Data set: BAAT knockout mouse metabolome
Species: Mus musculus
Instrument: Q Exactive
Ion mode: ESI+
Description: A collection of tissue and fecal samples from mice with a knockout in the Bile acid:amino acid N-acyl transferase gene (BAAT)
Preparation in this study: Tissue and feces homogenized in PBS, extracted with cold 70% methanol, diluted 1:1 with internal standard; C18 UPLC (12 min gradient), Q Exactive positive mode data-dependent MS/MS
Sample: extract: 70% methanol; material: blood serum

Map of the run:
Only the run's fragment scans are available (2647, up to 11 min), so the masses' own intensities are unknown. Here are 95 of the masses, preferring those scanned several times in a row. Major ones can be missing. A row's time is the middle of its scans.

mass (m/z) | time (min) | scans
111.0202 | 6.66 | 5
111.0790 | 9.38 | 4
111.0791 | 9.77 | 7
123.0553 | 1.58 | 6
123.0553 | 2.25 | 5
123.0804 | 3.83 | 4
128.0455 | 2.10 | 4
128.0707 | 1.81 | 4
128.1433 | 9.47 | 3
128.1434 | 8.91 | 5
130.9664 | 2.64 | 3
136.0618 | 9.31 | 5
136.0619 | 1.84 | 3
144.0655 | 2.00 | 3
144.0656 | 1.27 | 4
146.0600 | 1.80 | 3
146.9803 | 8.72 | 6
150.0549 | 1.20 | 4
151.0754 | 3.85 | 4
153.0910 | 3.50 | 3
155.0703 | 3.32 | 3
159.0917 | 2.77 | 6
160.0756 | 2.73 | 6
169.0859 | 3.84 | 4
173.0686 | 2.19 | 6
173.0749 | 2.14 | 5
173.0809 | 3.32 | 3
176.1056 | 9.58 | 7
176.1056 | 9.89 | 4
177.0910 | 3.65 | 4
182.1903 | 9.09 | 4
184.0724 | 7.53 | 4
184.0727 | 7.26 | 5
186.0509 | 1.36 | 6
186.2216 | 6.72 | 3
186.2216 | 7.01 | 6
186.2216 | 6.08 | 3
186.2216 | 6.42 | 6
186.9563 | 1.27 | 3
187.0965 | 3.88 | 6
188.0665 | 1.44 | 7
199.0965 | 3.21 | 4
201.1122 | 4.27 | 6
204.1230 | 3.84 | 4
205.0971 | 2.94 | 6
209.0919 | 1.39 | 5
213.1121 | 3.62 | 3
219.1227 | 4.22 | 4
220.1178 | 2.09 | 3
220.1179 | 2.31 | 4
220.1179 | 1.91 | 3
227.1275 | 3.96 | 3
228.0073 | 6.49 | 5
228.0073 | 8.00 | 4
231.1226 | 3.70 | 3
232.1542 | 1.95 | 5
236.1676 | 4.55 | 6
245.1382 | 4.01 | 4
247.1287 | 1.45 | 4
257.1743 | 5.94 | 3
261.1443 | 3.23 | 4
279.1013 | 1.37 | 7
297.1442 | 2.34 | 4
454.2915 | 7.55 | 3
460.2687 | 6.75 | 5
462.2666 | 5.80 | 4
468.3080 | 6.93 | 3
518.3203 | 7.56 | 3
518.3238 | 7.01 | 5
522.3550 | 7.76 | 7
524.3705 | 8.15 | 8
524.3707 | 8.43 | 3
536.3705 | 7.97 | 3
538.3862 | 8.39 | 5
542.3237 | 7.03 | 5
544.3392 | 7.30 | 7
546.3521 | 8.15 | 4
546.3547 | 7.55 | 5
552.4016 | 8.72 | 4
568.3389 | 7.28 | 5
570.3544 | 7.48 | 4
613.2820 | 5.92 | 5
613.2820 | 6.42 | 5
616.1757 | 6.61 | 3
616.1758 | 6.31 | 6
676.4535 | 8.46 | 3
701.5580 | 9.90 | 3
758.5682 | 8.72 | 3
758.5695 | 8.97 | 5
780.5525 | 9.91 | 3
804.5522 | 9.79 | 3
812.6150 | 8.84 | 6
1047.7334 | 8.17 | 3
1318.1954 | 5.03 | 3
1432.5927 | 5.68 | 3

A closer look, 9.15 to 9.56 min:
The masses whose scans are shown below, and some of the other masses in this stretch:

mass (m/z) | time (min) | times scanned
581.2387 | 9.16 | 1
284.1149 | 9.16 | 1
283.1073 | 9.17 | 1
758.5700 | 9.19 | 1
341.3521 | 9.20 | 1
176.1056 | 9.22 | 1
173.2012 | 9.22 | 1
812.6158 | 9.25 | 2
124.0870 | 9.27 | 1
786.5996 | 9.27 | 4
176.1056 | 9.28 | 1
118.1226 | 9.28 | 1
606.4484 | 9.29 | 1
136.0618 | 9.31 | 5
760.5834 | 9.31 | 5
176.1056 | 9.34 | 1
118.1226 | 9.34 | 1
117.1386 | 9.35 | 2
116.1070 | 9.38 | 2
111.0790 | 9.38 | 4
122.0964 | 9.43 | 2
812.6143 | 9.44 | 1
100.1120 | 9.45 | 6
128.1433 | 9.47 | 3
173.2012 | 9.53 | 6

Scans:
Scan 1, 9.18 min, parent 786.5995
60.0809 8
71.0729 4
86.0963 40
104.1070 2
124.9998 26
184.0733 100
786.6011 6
Level 3: PC 36:2 | C44H84NO8P | [M+H]+.
Peak assignments: 60.0809 C3H10N+; 86.0963 C5H12N+; 124.9998 C2H6O4P+; 184.0733 C5H15NO4P+; 786.6011 C44H85NO8P+ precursor

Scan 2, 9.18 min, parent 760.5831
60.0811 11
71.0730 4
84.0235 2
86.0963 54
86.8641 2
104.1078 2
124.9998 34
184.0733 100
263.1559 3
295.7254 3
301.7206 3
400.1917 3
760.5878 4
PC 34:1, C42H82NO8P, [M+H]+; phosphatidylcholine by its class-specific fragments. Only the total of carbons and double bonds is known.
Peak assignments: 60.0811 C3H10N+; 86.0963 C5H12N+; 124.9998 C2H6O4P+; 184.0733 C5H15NO4P+; 760.5878 C42H83NO8P+ precursor

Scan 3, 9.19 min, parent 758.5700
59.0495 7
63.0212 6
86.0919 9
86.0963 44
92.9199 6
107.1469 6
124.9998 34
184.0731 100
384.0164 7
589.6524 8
[M+H]+ of PC 34:2, C42H80NO8P (rule-based lipid annotation). Sum composition; the individual chains are not resolved.
Peak assignments: 59.0495 C3H7O+; 86.0963 C5H12N+; 124.9998 C2H6O4P+; 184.0731 C5H15NO4P+

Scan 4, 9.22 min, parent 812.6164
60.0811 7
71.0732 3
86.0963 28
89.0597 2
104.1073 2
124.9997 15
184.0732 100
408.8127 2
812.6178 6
phosphatidylcholine; PC 38:3; C46H86NO8P; [M+H]+. Sum composition; the individual chains are not resolved.
Peak assignments: 60.0811 C3H10N+; 86.0963 C5H12N+; 124.9997 C2H6O4P+; 184.0732 C5H15NO4P+; 812.6178 C46H87NO8P+ precursor

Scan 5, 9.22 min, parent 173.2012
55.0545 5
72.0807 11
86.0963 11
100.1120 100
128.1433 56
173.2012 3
Ion C10H25N2+, likely [M+H]+ of C10H24N2; structure open. Likely class: Organonitrogen compounds.
Peak assignments: 55.0545 C4H7+; 72.0807 C4H10N+; 86.0963 C5H12N+ loss of C5H13N; 100.1120 C6H14N+ loss of C4H11N; 128.1433 C8H18N+ loss of C2H7N; 173.2012 C10H25N2+ precursor
Possible structures for C10H24N2 [M+H]+ (probability): 1-N,1-N,3-N-triethylbutane-1,3-diamine, CCNC(C)CCN(CC)CC, p=0.13; something else, p=0.87

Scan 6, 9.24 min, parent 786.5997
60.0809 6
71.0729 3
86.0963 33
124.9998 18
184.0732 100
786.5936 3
Fragments are those of a phosphatidylcholine. Mass fits PC 36:2, C44H84NO8P, as [M+H]+.
Peak assignments: 60.0809 C3H10N+; 86.0963 C5H12N+; 124.9998 C2H6O4P+; 184.0732 C5H15NO4P+; 786.5936 C44H85NO8P+ precursor

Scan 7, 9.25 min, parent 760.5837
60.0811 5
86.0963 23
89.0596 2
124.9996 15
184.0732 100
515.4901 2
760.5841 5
PC 34:1, C42H82NO8P, [M+H]+; phosphatidylcholine by its class-specific fragments.
Peak assignments: 60.0811 C3H10N+; 86.0963 C5H12N+; 124.9996 C2H6O4P+; 184.0732 C5H15NO4P+; 760.5841 C42H83NO8P+ precursor

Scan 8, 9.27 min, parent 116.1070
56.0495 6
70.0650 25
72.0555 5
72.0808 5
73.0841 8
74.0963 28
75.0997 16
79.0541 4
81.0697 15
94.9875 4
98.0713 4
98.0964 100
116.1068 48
Ion formula C6H14NO+; adduct and structure open.
Peak assignments: 56.0495 C3H6N+ loss of C3H8O; 70.0650 C4H8N+ loss of C2H6O; 72.0808 C4H10N+ loss of C2H4O; 74.0963 C4H12N+ loss of C2H2O; 81.0697 C6H9+ loss of H2O + NH3; 98.0964 C6H12N+ loss of H2O; 116.1068 C6H14NO+ precursor

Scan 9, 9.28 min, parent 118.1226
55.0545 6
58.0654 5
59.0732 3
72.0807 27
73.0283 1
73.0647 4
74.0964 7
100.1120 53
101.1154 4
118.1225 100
Ion C6H16NO+, likely [M+H]+ of C6H15NO; structure open.
Peak assignments: 55.0545 C4H7+; 58.0654 C3H8N+ loss of C3H8O; 72.0807 C4H10N+ loss of C2H6O; 73.0647 C4H9O+ loss of C2H7N; 74.0964 C4H12N+ loss of C2H4O; 100.1120 C6H14N+ loss of H2O; 118.1225 C6H16NO+ precursor
Possible structures for C6H15NO [M+H]+ (probability): N,N-Diethylethanolamine, CCN(CC)CCO, p=0.38; 3-(ethylamino)butan-2-ol, CCNC(C)C(C)O, p=0.07; something else, p=0.55

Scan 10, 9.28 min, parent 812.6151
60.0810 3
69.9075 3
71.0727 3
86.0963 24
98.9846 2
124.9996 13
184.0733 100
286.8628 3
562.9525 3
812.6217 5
[M+H]+ of PC 38:3, C46H86NO8P (rule-based lipid annotation). Only the total of carbons and double bonds is known.
Peak assignments: 86.0963 C5H12N+; 124.9996 C2H6O4P+; 184.0733 C5H15NO4P+; 812.6217 C46H87NO8P+ precursor

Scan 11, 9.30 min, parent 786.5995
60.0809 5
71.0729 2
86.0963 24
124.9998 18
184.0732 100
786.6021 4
phosphatidylcholine; PC 36:2; C44H84NO8P; [M+H]+. Only the total of carbons and double bonds is known.
Peak assignments: 60.0809 C3H10N+; 86.0963 C5H12N+; 124.9998 C2H6O4P+; 184.0732 C5H15NO4P+; 786.6021 C44H85NO8P+ precursor

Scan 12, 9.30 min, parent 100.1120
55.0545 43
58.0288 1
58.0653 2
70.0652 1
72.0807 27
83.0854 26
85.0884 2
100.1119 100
Ion formula C6H14N+; adduct and structure open. Likely class: Organonitrogen compounds. May be an in-source fragment.
Peak assignments: 55.0545 C4H7+ loss of C2H7N; 58.0653 C3H8N+ loss of C3H6; 72.0807 C4H10N+ loss of C2H4; 83.0854 C6H11+ loss of NH3; 100.1119 C6H14N+ precursor

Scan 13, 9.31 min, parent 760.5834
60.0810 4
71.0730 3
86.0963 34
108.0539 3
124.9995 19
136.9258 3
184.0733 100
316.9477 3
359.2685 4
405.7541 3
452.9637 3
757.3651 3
Fragments are those of a phosphatidylcholine. Mass fits PC 34:1, C42H82NO8P, as [M+H]+. Sum composition; the individual chains are not resolved.
Peak assignments: 86.0963 C5H12N+; 124.9995 C2H6O4P+; 184.0733 C5H15NO4P+

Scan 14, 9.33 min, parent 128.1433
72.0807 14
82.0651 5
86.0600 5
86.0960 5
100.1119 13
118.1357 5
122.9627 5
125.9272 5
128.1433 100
Ion formula C8H18N+; adduct and structure open.
Peak assignments: 72.0807 C4H10N+ loss of C4H8; 86.0960 C5H12N+ loss of C3H6; 100.1119 C6H14N+ loss of C2H4; 128.1433 C8H18N+ precursor

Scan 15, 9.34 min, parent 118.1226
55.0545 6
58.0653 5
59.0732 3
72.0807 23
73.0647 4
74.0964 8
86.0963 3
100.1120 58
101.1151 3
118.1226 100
Ion C6H16NO+, likely [M+H]+ of C6H15NO; structure open.
Peak assignments: 55.0545 C4H7+; 58.0653 C3H8N+ loss of C3H8O; 72.0807 C4H10N+ loss of C2H6O; 73.0647 C4H9O+ loss of C2H7N; 74.0964 C4H12N+ loss of C2H4O; 86.0963 C5H12N+ loss of CH4O; 100.1120 C6H14N+ loss of H2O; 118.1226 C6H16NO+ precursor
Possible structures for C6H15NO [M+H]+ (probability): N,N-Diethylethanolamine, CCN(CC)CCO, p=0.38; 3-(ethylamino)butan-2-ol, CCNC(C)C(C)O, p=0.07; something else, p=0.55

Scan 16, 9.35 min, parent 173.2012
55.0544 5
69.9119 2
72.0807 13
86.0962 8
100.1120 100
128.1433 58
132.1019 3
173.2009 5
Ion C10H25N2+, likely [M+H]+ of C10H24N2; structure open. Likely class: Organonitrogen compounds.
Peak assignments: 55.0544 C4H7+; 72.0807 C4H10N+; 86.0962 C5H12N+ loss of C5H13N; 100.1120 C6H14N+ loss of C4H11N; 128.1433 C8H18N+ loss of C2H7N; 173.2009 C10H25N2+ precursor
Possible structures for C10H24N2 [M+H]+ (probability): 1-N,1-N,3-N-triethylbutane-1,3-diamine, CCNC(C)CCN(CC)CC, p=0.13; something else, p=0.87

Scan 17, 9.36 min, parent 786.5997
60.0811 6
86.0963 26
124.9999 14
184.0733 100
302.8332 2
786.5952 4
PC 36:2, C44H84NO8P, [M+H]+; phosphatidylcholine by its class-specific fragments. Only the total of carbons and double bonds is known.
Peak assignments: 60.0811 C3H10N+; 86.0963 C5H12N+; 124.9999 C2H6O4P+; 184.0733 C5H15NO4P+; 786.5952 C44H85NO8P+ precursor

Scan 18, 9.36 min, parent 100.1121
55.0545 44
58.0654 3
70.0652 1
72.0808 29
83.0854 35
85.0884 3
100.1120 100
Ion formula C6H14N+; adduct and structure open. Likely class: Organonitrogen compounds.
Peak assignments: 55.0545 C4H7+ loss of C2H7N; 58.0654 C3H8N+ loss of C3H6; 72.0808 C4H10N+ loss of C2H4; 83.0854 C6H11+ loss of NH3; 100.1120 C6H14N+ precursor

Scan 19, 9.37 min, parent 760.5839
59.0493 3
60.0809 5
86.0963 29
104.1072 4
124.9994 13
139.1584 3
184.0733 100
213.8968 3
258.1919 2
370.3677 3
Fragments are those of a phosphatidylcholine. Mass fits PC 34:1, C42H82NO8P, as [M+H]+. Sum composition; the individual chains are not resolved.
Peak assignments: 60.0809 C3H10N+; 86.0963 C5H12N+; 104.1072 C5H14NO+; 124.9994 C2H6O4P+; 184.0733 C5H15NO4P+

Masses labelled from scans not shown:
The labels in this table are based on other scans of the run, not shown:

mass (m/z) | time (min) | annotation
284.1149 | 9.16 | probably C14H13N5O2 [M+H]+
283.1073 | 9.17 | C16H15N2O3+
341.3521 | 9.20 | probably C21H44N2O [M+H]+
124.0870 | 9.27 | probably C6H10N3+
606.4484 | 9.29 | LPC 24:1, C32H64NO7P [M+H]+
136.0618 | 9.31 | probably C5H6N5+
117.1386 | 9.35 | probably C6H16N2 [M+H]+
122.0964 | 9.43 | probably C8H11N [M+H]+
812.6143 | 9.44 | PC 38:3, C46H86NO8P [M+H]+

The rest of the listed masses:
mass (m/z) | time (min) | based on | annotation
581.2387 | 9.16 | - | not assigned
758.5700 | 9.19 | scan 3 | PC 34:2, C42H80NO8P [M+H]+
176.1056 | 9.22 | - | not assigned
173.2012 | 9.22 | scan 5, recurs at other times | probably C10H24N2 [M+H]+ (perhaps background, or a peak's tail)
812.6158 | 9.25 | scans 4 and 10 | PC 38:3, C46H86NO8P [M+H]+
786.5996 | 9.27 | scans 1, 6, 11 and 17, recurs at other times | PC 36:2, C44H84NO8P [M+H]+ (perhaps background, or a peak's tail)
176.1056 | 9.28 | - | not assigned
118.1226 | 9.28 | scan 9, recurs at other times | probably C6H15NO [M+H]+ (perhaps background, or a peak's tail)
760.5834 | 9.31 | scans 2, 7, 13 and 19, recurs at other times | PC 34:1, C42H82NO8P [M+H]+ (perhaps background, or a peak's tail)
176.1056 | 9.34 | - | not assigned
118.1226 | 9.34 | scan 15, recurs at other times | probably C6H15NO [M+H]+ (perhaps background, or a peak's tail)
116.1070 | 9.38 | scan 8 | C6H14NO+
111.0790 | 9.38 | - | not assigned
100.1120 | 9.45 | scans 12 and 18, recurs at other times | C6H14N+ (perhaps background, or a peak's tail)
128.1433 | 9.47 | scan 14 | C8H18N+
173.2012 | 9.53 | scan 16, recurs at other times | probably C10H24N2 [M+H]+ (perhaps background, or a peak's tail)